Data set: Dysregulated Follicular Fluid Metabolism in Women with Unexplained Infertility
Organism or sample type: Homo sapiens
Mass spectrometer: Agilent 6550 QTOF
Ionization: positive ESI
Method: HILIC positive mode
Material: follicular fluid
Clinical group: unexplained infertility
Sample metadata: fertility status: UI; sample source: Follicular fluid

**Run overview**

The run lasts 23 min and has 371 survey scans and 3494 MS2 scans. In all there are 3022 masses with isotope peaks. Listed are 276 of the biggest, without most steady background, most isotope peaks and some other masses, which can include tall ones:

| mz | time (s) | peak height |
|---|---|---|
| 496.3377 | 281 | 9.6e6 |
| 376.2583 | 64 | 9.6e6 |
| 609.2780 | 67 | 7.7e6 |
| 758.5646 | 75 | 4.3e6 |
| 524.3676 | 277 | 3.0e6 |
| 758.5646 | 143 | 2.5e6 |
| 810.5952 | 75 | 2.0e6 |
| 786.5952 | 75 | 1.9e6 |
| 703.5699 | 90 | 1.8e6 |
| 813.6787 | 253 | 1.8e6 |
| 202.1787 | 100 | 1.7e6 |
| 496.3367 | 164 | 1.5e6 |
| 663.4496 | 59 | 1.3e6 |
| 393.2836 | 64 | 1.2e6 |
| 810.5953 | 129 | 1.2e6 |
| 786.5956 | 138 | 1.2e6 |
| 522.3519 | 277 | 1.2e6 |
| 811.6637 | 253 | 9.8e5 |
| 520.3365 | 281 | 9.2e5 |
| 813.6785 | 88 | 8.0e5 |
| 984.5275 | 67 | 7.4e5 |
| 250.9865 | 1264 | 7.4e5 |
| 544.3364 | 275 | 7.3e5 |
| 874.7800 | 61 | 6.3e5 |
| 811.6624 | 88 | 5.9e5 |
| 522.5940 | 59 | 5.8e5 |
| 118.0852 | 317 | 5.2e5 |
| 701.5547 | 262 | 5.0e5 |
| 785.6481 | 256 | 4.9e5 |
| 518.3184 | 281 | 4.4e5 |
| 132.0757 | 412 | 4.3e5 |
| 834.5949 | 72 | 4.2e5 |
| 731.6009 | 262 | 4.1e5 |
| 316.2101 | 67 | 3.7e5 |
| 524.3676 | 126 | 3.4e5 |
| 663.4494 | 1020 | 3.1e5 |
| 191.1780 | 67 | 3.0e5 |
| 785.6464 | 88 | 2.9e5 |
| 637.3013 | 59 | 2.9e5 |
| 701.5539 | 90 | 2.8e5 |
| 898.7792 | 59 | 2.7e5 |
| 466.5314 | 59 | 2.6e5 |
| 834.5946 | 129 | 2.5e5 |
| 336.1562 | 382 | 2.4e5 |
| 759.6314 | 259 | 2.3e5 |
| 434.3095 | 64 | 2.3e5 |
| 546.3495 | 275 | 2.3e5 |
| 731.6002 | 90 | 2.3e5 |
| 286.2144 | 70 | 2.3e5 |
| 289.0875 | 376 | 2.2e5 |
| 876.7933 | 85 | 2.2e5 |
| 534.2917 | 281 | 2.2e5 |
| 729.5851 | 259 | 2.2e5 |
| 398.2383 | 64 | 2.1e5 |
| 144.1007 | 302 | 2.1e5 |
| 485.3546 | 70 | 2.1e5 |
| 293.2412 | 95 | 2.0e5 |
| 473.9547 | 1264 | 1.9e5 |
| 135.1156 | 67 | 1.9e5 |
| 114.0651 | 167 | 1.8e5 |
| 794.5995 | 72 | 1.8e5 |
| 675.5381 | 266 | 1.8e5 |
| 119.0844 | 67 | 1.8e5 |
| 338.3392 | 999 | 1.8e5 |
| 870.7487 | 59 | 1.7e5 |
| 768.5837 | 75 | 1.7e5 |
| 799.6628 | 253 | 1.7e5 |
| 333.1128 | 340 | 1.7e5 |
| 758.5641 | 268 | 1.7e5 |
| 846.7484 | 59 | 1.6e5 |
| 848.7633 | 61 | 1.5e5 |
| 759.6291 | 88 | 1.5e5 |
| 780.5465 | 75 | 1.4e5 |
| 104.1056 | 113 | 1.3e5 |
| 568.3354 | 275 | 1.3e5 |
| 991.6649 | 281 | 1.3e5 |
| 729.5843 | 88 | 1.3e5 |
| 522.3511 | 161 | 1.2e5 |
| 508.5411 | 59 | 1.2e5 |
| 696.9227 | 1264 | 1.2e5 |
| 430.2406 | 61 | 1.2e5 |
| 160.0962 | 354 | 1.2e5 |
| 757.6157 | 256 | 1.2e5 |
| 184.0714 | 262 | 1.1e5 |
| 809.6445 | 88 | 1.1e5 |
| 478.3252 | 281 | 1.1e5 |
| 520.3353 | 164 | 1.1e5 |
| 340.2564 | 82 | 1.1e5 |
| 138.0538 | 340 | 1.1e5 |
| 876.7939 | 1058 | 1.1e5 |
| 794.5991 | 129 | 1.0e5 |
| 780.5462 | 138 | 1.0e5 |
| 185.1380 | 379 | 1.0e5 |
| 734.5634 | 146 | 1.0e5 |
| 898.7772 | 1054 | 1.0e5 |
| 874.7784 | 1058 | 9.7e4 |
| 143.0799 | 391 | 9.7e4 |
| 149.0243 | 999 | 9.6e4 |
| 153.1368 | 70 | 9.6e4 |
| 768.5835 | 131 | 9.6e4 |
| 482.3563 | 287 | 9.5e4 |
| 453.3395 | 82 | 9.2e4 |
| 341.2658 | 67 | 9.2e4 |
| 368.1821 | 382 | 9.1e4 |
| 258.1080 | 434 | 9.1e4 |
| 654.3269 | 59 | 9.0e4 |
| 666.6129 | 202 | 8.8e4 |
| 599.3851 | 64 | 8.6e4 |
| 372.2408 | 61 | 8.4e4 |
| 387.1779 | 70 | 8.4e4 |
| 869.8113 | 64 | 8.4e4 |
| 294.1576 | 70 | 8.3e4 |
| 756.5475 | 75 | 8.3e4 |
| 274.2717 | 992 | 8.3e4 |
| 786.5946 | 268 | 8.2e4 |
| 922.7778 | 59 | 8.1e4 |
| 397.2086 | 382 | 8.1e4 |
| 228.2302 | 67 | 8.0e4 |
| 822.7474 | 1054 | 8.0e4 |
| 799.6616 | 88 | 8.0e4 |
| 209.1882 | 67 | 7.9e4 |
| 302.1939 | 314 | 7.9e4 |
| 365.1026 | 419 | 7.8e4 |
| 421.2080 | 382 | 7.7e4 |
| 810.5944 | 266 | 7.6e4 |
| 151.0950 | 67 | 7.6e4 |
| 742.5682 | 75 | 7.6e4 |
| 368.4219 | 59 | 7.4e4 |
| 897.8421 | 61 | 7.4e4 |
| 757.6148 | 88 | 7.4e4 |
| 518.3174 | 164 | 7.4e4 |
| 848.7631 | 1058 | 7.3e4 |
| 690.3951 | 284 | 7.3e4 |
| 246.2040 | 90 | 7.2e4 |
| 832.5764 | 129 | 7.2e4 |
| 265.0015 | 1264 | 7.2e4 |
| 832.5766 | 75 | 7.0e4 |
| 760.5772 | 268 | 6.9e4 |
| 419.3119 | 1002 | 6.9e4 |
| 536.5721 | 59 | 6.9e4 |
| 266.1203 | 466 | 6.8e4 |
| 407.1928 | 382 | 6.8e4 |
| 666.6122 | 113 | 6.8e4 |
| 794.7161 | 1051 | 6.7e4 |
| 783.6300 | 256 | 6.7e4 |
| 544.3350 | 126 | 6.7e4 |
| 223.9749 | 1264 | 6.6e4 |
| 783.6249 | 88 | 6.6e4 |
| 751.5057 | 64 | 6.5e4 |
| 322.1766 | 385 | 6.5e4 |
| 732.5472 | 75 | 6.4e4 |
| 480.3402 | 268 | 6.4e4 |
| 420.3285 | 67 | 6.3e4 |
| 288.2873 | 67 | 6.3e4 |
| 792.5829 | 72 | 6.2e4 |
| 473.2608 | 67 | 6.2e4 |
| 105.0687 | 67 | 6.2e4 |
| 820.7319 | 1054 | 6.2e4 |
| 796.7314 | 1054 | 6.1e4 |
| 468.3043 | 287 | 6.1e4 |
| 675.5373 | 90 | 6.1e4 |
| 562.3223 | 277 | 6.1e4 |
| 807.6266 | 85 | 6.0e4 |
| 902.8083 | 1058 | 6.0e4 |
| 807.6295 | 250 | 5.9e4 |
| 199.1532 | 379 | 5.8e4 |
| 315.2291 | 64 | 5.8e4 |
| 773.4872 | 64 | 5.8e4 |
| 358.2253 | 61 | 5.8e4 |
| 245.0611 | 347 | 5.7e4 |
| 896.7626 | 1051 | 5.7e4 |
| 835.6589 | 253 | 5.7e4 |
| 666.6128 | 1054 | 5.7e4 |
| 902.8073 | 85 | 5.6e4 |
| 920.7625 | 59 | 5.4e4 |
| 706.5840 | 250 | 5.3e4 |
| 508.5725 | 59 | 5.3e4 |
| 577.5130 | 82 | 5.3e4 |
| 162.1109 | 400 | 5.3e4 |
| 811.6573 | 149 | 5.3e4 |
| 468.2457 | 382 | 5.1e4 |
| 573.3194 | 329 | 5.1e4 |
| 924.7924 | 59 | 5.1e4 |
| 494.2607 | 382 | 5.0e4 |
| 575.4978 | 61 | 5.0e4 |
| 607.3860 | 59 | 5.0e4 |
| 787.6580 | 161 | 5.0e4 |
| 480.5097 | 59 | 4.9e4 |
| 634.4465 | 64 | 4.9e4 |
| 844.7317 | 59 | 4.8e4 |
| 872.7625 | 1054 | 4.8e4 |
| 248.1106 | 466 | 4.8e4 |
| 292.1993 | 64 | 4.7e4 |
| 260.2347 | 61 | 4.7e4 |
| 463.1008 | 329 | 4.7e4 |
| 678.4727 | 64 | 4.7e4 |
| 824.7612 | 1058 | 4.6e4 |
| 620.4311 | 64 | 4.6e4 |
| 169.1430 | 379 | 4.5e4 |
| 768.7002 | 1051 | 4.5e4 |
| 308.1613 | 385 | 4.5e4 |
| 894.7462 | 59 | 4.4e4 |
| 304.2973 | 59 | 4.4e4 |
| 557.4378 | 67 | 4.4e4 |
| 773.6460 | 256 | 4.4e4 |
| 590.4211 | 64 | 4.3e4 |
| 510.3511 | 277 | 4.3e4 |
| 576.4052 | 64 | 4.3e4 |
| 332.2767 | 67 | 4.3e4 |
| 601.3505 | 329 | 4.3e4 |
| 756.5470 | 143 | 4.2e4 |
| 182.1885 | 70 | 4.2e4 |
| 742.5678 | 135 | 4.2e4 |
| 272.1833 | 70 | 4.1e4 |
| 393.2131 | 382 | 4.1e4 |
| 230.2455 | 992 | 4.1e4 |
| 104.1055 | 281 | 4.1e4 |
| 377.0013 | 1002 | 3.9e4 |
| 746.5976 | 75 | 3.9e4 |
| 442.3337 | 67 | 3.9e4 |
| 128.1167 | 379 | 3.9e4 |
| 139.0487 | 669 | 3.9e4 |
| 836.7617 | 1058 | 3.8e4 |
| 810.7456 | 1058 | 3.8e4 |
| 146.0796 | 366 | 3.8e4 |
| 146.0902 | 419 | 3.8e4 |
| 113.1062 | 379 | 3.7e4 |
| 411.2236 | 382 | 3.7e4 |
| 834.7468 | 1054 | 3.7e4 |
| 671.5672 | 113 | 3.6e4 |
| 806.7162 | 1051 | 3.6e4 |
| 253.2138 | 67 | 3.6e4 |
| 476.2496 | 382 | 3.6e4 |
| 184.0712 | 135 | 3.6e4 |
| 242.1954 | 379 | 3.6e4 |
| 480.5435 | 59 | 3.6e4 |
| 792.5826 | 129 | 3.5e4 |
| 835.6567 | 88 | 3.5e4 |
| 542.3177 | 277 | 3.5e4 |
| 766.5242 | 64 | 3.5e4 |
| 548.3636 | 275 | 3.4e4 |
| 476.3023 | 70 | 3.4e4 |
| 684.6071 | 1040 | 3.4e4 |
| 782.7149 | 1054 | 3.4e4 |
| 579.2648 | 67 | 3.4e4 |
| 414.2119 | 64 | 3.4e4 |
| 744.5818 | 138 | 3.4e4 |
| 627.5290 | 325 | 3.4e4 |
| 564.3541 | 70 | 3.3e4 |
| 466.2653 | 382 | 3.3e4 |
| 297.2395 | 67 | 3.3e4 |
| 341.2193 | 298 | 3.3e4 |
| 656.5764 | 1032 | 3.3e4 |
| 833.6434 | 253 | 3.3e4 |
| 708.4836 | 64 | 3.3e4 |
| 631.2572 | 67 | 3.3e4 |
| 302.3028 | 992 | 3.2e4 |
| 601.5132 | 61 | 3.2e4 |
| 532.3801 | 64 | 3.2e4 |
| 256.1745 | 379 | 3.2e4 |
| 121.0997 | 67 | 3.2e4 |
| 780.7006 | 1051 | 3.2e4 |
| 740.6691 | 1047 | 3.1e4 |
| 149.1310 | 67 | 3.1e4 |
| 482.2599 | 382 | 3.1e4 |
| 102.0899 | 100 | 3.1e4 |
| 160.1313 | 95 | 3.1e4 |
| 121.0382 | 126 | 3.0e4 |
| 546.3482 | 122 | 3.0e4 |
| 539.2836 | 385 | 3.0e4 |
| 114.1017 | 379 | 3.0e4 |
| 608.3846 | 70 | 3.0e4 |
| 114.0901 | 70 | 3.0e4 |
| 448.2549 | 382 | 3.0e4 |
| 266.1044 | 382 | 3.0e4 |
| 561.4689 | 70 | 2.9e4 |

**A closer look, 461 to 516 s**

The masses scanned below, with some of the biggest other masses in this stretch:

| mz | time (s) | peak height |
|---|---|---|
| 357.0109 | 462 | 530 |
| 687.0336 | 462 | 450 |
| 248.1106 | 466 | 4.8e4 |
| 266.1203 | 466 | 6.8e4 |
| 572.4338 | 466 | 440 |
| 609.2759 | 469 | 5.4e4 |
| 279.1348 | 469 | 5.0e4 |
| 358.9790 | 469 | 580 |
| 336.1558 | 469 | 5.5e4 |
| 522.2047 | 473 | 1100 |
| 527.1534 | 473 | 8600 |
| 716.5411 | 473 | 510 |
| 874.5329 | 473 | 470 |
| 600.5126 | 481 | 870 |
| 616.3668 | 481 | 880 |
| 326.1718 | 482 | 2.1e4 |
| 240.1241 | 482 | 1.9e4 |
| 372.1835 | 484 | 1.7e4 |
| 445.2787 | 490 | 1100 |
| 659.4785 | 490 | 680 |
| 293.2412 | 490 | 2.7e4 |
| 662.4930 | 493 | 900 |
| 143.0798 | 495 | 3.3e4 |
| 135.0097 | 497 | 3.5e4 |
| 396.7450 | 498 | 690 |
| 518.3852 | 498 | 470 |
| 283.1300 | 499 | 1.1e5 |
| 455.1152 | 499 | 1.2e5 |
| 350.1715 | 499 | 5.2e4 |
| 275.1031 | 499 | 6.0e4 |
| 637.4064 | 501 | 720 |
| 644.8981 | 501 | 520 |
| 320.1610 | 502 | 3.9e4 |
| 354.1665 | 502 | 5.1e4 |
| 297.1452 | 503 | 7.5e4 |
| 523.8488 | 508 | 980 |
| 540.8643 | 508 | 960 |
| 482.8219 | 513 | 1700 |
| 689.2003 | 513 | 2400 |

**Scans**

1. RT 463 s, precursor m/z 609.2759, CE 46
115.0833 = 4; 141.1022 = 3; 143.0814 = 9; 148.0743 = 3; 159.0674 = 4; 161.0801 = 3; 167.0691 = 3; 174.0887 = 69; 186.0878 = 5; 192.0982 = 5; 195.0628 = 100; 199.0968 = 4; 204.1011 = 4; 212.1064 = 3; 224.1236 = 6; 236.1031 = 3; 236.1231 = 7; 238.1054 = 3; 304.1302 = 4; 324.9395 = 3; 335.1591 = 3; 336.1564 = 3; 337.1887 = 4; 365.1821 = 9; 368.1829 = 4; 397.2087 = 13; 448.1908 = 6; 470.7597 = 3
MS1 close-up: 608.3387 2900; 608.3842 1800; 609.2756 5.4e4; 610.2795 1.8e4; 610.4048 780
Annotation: [M+H]+ of C33H40N2O9: Reserpine, COC(=O)C1C2CC3c4[nH]c5cc(OC)ccc5c4CCN3CC2CC(OC(=O)c2cc(OC)c(OC)c(OC)c2)C1OC, or an isomer much like it. (p = 0.96). Likely class: Corynanthean-type alkaloids.
Assigned peaks:
  m/z 174.0887 C11H12NO+
  m/z 195.0628 C10H11O4+
  m/z 304.1302 C20H18NO2+
  m/z 365.1821 C22H25N2O3+
  m/z 397.2087 C23H29N2O4+
  m/z 448.1908 C23H30NO8+
Candidates for C33H40N2O9 [M+H]+, with the chance of each:
  Reserpine, COC(=O)C1C2CC3c4[nH]c5cc(OC)ccc5c4CCN3CC2CC(OC(=O)c2cc(OC)c(OC)c(OC)c2)C1OC 0.45
  Methoserpidine, COC(=O)C1C2CC3c4[nH]c5ccc(OC)cc5c4CCN3CC2CC(OC(=O)c2cc(OC)c(OC)c(OC)c2)C1OC 0.09
  not listed 0.46

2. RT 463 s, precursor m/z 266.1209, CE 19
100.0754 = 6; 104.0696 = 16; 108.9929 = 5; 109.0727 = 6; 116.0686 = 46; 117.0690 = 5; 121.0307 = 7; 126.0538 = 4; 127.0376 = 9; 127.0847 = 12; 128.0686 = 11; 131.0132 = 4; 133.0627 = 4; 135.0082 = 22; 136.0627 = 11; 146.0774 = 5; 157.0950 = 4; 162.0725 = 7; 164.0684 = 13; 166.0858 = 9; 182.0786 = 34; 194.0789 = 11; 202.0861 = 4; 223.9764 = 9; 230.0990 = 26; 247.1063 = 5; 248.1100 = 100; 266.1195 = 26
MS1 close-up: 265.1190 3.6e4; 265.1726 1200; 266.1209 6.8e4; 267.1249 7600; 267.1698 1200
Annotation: Best ion formula, uncertain: C10H20NO7+. Another ion of the same compound would help confirm this. (p = 0.77).
Assigned peaks:
  m/z 100.0754 C5H10NO+
  m/z 104.0696 C4H10NO2+
  m/z 116.0686 C5H10NO2+
  m/z 126.0538 C6H8NO2+
  m/z 127.0376 C6H7O3+
  m/z 128.0686 C6H10NO2+
  m/z 133.0627 C9H9O+
  m/z 164.0684 C9H10NO2+
  m/z 182.0786 C9H12NO3+
  m/z 194.0789 C10H12NO3+
  m/z 230.0990 C10H16NO5+ loss of 2 H2O
  m/z 248.1100 C10H18NO6+ loss of H2O
  m/z 266.1195 C10H20NO7+ (precursor)

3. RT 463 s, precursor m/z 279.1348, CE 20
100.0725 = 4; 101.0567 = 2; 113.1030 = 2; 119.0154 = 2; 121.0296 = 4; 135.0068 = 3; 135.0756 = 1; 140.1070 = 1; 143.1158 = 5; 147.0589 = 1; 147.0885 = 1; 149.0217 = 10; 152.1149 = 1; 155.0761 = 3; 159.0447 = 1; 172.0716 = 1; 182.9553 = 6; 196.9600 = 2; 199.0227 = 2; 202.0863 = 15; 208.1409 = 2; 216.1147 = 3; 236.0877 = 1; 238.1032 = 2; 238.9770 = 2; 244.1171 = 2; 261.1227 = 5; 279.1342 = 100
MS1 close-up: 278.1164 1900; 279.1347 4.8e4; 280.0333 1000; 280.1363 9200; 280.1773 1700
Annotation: Mass differences fit H2O to 261.1227. No confident formula. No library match.

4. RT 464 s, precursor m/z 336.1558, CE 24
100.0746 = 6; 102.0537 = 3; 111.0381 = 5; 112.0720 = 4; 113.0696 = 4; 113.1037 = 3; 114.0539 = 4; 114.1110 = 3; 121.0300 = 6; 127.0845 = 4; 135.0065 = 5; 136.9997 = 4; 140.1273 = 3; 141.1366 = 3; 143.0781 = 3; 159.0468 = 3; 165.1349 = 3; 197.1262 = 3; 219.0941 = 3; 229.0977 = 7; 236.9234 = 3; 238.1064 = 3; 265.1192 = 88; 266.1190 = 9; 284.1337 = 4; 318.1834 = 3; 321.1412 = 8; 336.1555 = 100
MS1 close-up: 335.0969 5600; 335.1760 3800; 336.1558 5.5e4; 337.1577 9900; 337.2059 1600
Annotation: Ranked ion formulas (unconfirmed): C21H22NO3+ 0.64. If right, neutral C21H21NO3, [M+H]+. Assuming C21H22NO3+: peaks explained: 265.1192 C18H17O2+, 229.0977 C18H13+, 114.0539 C5H8NO2+, 100.0746 C5H10NO+. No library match.

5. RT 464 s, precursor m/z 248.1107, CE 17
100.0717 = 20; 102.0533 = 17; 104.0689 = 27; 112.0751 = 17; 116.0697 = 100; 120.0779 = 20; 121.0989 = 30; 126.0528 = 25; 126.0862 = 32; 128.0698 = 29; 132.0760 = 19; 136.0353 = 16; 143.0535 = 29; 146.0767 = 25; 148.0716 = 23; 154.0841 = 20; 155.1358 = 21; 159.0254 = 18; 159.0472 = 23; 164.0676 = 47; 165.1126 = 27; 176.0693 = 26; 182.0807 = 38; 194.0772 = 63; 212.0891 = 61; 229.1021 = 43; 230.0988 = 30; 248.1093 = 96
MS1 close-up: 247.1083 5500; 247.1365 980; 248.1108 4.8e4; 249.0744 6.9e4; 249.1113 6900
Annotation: Elutes with scan 2, whose fragments include this mass, so it may be a piece broken off in the ion source. From this scan alone: Best ion formula, uncertain: C10H18NO6+. (p = 0.59).
Assigned peaks:
  m/z 102.0533 C4H8NO2+
  m/z 104.0689 C4H10NO2+
  m/z 112.0751 C6H10NO+
  m/z 116.0697 C5H10NO2+
  m/z 121.0989 C9H13+
  m/z 126.0528 C6H8NO2+
  m/z 128.0698 C6H10NO2+
  m/z 154.0841 C8H12NO2+ loss of C2H6O4
  m/z 176.0693 C10H10NO2+
  m/z 212.0891 C10H14NO4+ loss of 2 H2O
  m/z 230.0988 C10H16NO5+ loss of H2O
  m/z 248.1093 C10H18NO6+ (precursor)

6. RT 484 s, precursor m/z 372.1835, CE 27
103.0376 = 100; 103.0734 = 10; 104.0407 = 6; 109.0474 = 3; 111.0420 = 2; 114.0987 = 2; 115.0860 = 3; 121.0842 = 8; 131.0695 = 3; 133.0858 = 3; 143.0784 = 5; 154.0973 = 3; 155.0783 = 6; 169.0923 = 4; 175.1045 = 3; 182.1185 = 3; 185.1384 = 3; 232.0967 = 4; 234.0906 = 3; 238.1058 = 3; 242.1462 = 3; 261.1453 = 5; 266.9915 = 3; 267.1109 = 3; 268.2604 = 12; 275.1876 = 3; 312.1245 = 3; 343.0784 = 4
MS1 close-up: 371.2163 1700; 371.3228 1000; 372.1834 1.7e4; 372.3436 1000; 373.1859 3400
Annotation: By mass alone: 121.0842 C5H13O3+, 103.0376 C4H7O3+. Ranked ion formulas (unconfirmed): C14H30NO10+ 0.14. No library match.

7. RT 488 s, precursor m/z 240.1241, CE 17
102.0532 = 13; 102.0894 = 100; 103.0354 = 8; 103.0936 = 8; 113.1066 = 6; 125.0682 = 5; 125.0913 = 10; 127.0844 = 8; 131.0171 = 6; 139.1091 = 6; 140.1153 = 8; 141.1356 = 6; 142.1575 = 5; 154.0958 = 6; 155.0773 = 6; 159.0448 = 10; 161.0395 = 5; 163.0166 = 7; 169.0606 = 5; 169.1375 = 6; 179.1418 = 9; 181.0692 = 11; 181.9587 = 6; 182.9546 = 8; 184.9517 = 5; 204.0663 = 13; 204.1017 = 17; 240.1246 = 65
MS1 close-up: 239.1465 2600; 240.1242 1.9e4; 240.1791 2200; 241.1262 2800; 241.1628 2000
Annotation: Mass differences fit 2 H2O to 204.1017. By mass alone: 142.1575 C9H20N+. No confident formula. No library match.

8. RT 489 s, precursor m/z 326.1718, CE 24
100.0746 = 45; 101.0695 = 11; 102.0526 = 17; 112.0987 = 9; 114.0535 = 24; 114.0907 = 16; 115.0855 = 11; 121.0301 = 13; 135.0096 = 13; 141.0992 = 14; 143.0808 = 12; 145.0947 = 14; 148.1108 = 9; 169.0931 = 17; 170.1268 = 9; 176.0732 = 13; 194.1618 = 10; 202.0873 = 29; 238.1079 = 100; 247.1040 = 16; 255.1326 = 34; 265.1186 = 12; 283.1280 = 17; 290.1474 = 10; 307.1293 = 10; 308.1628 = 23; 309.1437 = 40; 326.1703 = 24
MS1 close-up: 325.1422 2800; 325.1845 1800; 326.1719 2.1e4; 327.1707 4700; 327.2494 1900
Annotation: Mass differences fit NH3 to 309.1437. By mass alone: 170.1268 C8H16N3O+, 148.1108 C10H14N+, 115.0855 C5H11N2O+, 114.0535 C5H8NO2+, 101.0695 C4H9N2O+, 100.0746 C5H10NO+. Ranked ion formulas (unconfirmed): C12H28N3O5S+ 0.21. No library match.

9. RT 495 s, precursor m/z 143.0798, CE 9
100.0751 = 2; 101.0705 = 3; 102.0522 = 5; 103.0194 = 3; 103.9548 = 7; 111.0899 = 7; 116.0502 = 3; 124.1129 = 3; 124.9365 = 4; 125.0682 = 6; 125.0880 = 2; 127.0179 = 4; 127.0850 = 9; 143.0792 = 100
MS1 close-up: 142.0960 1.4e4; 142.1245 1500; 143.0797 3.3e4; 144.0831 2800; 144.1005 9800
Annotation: Mass differences fit H2O to 125.0682, HNCO to 100.0751. By mass alone: 127.0850 C6H11N2O+. No confident formula. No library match.

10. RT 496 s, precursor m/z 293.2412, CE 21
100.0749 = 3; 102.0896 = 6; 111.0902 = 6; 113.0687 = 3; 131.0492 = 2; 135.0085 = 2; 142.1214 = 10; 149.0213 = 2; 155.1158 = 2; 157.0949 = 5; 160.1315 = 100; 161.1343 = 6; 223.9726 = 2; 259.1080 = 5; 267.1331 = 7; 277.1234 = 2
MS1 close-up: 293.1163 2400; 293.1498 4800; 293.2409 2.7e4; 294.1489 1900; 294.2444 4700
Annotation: [M+H]+ of C14H32N2O4; best candidate, uncertain: Edetol, CC(O)CN(CCN(CC(C)O)CC(C)O)CC(C)O. (p = 0.50). Likely class: Organonitrogen compounds.
Assigned peaks:
  m/z 102.0896 C5H12NO+
  m/z 111.0902 C6H11N2+
  m/z 142.1214 C8H16NO+
  m/z 157.0949 C7H13N2O2+
  m/z 160.1315 C8H18NO2+
Candidates for C14H32N2O4 [M+H]+, with the chance of each:
  Edetol, CC(O)CN(CCN(CC(C)O)CC(C)O)CC(C)O 0.50
  not listed 0.50

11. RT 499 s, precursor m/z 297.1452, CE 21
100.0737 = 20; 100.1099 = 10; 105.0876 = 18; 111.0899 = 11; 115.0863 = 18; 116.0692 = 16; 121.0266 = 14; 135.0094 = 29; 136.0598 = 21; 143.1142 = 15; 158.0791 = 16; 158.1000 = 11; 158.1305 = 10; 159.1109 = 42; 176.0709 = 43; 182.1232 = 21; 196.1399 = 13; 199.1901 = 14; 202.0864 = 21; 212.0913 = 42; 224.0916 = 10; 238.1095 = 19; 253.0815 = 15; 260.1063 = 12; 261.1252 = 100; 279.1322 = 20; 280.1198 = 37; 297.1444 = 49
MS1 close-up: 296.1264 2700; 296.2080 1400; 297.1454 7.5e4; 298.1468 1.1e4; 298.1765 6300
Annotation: By mass alone: 159.1109 C7H15N2O2+, 136.0598 C5H6N5+, 121.0266 C7H5O2+, 116.0692 C5H10NO2+. Often a marker: 136.0598 (protonated adenine); isomers are possible. No confident formula. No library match.

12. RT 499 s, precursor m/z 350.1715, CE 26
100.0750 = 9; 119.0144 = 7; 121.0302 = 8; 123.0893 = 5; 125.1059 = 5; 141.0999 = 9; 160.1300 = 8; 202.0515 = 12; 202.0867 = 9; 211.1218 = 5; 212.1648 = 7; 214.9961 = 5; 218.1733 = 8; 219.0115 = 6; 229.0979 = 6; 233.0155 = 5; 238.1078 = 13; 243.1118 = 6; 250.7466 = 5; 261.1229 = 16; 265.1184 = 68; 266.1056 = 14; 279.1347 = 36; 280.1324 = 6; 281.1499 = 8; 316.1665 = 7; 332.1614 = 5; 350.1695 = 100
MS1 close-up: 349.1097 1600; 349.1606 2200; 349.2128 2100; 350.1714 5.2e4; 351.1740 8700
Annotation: By mass alone: 125.1059 C7H13N2+, 100.0750 C5H10NO+. Ranked ion formulas (unconfirmed): C14H28N3O5S+ 0.25. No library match.

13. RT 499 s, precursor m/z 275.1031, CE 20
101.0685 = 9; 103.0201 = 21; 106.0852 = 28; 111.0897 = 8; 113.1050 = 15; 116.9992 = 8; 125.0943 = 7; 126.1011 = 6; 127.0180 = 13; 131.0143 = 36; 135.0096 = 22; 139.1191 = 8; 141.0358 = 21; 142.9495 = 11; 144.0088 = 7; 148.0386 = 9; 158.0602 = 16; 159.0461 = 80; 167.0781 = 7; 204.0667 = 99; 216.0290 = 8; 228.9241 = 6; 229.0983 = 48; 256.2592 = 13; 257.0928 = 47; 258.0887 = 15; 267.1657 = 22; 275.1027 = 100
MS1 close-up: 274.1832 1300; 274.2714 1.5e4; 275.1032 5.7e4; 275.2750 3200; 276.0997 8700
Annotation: Mass differences fit H2O to 257.0928, CH2O2 to 229.0983. By mass alone: 125.0943 C8H13O+, 106.0852 C4H12NO2+. No confident formula. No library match.

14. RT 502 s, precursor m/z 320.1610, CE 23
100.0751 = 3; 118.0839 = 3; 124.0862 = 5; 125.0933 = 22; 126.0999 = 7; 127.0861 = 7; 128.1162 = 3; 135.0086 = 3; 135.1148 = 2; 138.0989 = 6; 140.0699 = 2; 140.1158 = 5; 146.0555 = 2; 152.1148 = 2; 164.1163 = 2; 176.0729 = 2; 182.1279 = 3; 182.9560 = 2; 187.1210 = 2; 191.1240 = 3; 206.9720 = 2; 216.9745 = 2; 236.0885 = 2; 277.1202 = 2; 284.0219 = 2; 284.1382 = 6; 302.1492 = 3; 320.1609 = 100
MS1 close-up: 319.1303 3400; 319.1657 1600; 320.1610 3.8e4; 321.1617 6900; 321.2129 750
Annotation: Mass differences fit H2O to 302.1492, 2 H2O to 284.1382. By mass alone: 164.1163 C9H14N3+, 100.0751 C5H10NO+. No confident formula. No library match.

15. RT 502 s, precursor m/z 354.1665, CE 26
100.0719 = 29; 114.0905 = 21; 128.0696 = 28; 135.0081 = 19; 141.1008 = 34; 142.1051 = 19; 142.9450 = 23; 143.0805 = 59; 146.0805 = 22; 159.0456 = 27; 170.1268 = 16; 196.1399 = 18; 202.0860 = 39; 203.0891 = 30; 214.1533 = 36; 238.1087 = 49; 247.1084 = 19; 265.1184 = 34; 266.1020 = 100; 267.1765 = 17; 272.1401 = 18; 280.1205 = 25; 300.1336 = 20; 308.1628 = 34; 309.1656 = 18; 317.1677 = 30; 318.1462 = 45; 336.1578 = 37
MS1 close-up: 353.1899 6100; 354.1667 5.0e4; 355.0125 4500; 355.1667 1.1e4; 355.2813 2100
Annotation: Mass differences fit 3 H2O to 300.1336. By mass alone: 170.1268 C8H16N3O+, 141.1008 C7H13N2O+, 128.0696 C6H10NO2+, 114.0905 C6H12NO+. No confident formula. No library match.

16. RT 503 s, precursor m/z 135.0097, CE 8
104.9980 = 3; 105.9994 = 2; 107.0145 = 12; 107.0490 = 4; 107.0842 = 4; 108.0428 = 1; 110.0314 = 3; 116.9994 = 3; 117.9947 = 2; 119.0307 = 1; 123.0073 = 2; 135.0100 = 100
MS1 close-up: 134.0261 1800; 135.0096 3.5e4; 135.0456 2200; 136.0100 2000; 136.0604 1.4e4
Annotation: Mass differences fit H2O to 116.9994, CO to 107.0145, CH2O to 104.9980. No confident formula. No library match.

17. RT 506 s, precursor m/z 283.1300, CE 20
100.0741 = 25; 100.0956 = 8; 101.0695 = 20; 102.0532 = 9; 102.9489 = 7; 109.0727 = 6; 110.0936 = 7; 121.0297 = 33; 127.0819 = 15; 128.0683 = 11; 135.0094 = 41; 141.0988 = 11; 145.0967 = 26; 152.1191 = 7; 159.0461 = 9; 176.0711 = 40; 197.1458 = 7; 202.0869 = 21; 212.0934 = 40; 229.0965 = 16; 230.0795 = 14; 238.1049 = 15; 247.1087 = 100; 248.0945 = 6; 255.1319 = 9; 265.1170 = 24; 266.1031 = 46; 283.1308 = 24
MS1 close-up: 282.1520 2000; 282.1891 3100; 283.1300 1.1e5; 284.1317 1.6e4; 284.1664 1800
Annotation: C10H23N2O5S+; most likely C10H22N2O5S as [M+H]+. No structure assigned. (p = 0.76).
Assigned peaks:
  m/z 100.0741 C5H10NO+
  m/z 101.0695 C4H9N2O+
  m/z 102.0532 C4H8NO2+
  m/z 121.0297 C4H9O2S+
  m/z 128.0683 C6H10NO2+
  m/z 135.0094 C4H7O3S+
  m/z 159.0461 C7H11O2S+
  m/z 176.0711 C7H14NO2S+
  m/z 202.0869 C9H16NO2S+
  m/z 212.0934 C7H18NO4S+ loss of C3H5NO
  m/z 247.1087 C10H19N2O3S+ loss of 2 H2O
  m/z 266.1031 C10H20NO5S+ loss of NH3
  m/z 283.1308 C10H23N2O5S+ (precursor)

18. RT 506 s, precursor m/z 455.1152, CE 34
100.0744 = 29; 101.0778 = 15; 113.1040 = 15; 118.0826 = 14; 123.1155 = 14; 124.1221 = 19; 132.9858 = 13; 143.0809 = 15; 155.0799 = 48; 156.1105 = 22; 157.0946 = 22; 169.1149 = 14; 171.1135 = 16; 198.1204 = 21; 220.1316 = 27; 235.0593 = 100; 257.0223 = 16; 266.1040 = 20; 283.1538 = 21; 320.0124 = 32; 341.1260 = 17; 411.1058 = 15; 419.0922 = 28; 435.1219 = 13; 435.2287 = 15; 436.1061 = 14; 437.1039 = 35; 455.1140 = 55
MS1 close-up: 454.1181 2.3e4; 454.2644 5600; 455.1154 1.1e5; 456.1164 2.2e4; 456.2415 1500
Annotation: Mass differences fit H2O to 437.1039, 2 H2O to 419.0922. By mass alone: 155.0799 C7H11N2O2+, 123.1155 C9H15+, 100.0744 C5H10NO+. No confident formula. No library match.

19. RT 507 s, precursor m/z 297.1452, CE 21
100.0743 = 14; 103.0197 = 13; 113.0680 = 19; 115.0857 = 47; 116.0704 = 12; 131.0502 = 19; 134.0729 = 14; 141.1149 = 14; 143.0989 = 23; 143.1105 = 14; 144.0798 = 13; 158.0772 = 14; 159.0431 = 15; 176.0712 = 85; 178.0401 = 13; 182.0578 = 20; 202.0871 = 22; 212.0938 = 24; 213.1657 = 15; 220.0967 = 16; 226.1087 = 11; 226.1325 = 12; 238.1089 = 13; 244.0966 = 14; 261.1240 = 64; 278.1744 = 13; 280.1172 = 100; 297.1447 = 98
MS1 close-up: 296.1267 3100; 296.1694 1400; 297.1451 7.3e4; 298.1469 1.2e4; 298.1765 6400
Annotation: Mass differences fit NH3 to 280.1172, 2 H2O to 261.1240. By mass alone: 115.0857 C5H11N2O+, 100.0743 C5H10NO+. No confident formula. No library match.

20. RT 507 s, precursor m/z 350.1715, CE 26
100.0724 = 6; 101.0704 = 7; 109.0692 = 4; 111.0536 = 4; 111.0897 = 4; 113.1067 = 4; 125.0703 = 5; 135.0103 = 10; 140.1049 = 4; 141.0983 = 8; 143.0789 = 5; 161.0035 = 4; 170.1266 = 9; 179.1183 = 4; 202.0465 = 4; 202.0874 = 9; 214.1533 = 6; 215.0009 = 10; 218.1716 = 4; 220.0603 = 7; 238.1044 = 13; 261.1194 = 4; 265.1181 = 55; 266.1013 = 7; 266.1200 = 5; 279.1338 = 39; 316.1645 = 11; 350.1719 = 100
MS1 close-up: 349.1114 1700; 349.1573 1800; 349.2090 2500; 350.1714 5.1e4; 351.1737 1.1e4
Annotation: By mass alone: 170.1266 C8H16N3O+, 111.0536 C5H7N2O+. No confident formula. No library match.

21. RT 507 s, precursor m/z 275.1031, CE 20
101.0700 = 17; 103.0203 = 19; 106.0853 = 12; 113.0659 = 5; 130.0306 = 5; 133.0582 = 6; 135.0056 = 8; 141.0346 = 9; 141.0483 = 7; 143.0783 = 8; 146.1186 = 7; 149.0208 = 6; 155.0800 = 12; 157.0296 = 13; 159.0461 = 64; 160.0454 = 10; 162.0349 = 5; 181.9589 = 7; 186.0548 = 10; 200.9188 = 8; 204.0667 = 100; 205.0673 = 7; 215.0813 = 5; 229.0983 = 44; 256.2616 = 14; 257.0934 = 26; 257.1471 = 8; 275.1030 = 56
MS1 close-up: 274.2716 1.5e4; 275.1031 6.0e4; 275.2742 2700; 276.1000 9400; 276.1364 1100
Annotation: Mass differences fit CH2O2 to 229.0983. Ranked ion formulas (unconfirmed): C11H19N2O4S+ 0.67. If right, neutral C11H18N2O4S, [M+H]+. Assuming C11H19N2O4S+: fragment formulas: 257.0934 C11H17N2O3S+, 229.0983 C10H17N2O2S+, 204.0667 C8H14NO3S+, 162.0349 C9H8NS+, 159.0461 C7H11O2S+, 157.0296 C7H9O2S+, 155.0800 C7H11N2O2+, 149.0208 C8H5O3+, 141.0346 C7H9OS+, 130.0306 C5H8NOS+, 106.0853 C4H12NO2+, 103.0203 C4H7OS+, 101.0700 C4H9N2O+. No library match.

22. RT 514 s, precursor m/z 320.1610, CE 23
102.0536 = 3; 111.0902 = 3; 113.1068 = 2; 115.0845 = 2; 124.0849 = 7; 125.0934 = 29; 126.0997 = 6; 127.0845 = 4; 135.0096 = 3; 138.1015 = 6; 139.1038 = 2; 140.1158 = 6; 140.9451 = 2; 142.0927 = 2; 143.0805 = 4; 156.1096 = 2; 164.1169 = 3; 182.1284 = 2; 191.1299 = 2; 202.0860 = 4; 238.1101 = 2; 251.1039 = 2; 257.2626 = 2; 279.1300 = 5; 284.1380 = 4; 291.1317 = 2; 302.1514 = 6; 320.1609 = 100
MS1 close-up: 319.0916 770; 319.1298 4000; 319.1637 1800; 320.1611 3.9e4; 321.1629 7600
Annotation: By mass alone: 164.1169 C9H14N3+, 138.1015 C7H12N3+, 111.0902 C6H11N2+, 102.0536 C4H8NO2+. No confident formula. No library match.

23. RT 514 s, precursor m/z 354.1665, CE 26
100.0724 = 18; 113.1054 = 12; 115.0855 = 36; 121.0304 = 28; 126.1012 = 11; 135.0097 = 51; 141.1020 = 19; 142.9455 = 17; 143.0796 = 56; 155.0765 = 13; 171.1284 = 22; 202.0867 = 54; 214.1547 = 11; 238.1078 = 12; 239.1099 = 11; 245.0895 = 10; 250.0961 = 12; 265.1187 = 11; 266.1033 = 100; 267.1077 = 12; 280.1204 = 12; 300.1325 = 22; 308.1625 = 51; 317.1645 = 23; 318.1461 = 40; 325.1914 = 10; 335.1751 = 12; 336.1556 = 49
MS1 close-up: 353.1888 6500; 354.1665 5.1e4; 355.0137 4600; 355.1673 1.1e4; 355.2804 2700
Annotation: Mass differences fit H2O to 336.1556. By mass alone: 143.0796 C6H11N2O2+, 126.1012 C6H12N3+, 115.0855 C5H11N2O+. No confident formula. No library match.

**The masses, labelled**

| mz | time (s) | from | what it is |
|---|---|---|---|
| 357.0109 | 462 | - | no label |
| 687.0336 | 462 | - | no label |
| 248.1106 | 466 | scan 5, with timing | C10H18NO6+, probably an in-source fragment of the molecule that gives 266.1203 (tentatively C10H20NO7+) |
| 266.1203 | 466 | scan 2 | tentatively C10H20NO7+ |
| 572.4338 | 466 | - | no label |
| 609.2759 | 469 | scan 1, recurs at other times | Reserpine or an isomer, C33H40N2O9 [M+H]+, often an added standard (perhaps background, or a peak's tail) |
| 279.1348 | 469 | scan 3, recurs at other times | no label (perhaps background, or a peak's tail) |
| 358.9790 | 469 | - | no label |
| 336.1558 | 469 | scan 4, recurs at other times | no label (perhaps background, or a peak's tail) |
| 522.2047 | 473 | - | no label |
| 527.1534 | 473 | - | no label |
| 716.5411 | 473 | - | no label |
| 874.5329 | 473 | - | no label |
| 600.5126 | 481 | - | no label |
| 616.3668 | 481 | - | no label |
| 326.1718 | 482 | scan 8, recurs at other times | no label (perhaps background, or a peak's tail) |
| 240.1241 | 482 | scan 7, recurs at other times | no label (perhaps background, or a peak's tail) |
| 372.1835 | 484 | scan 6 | no label |
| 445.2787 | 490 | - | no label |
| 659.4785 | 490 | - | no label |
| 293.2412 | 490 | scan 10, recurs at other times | tentatively Edetol, C14H32N2O4 [M+H]+, usually a lab contaminant (perhaps background, or a peak's tail) |
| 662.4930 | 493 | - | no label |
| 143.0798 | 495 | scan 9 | no label |
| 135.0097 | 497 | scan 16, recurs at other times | no label (perhaps background, or a peak's tail) |
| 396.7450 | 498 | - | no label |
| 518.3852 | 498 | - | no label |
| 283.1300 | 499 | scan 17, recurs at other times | probably C10H22N2O5S [M+H]+ (perhaps background, or a peak's tail) |
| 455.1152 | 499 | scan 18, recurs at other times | no label (perhaps background, or a peak's tail) |
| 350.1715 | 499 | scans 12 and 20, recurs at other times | no label (perhaps background, or a peak's tail) |
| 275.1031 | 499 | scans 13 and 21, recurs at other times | no label (perhaps background, or a peak's tail) |
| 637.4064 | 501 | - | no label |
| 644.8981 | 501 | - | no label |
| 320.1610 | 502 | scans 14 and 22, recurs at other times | no label (perhaps background, or a peak's tail) |
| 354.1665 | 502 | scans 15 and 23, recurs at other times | no label (perhaps background, or a peak's tail) |
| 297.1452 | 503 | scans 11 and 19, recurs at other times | no label (perhaps background, or a peak's tail) |
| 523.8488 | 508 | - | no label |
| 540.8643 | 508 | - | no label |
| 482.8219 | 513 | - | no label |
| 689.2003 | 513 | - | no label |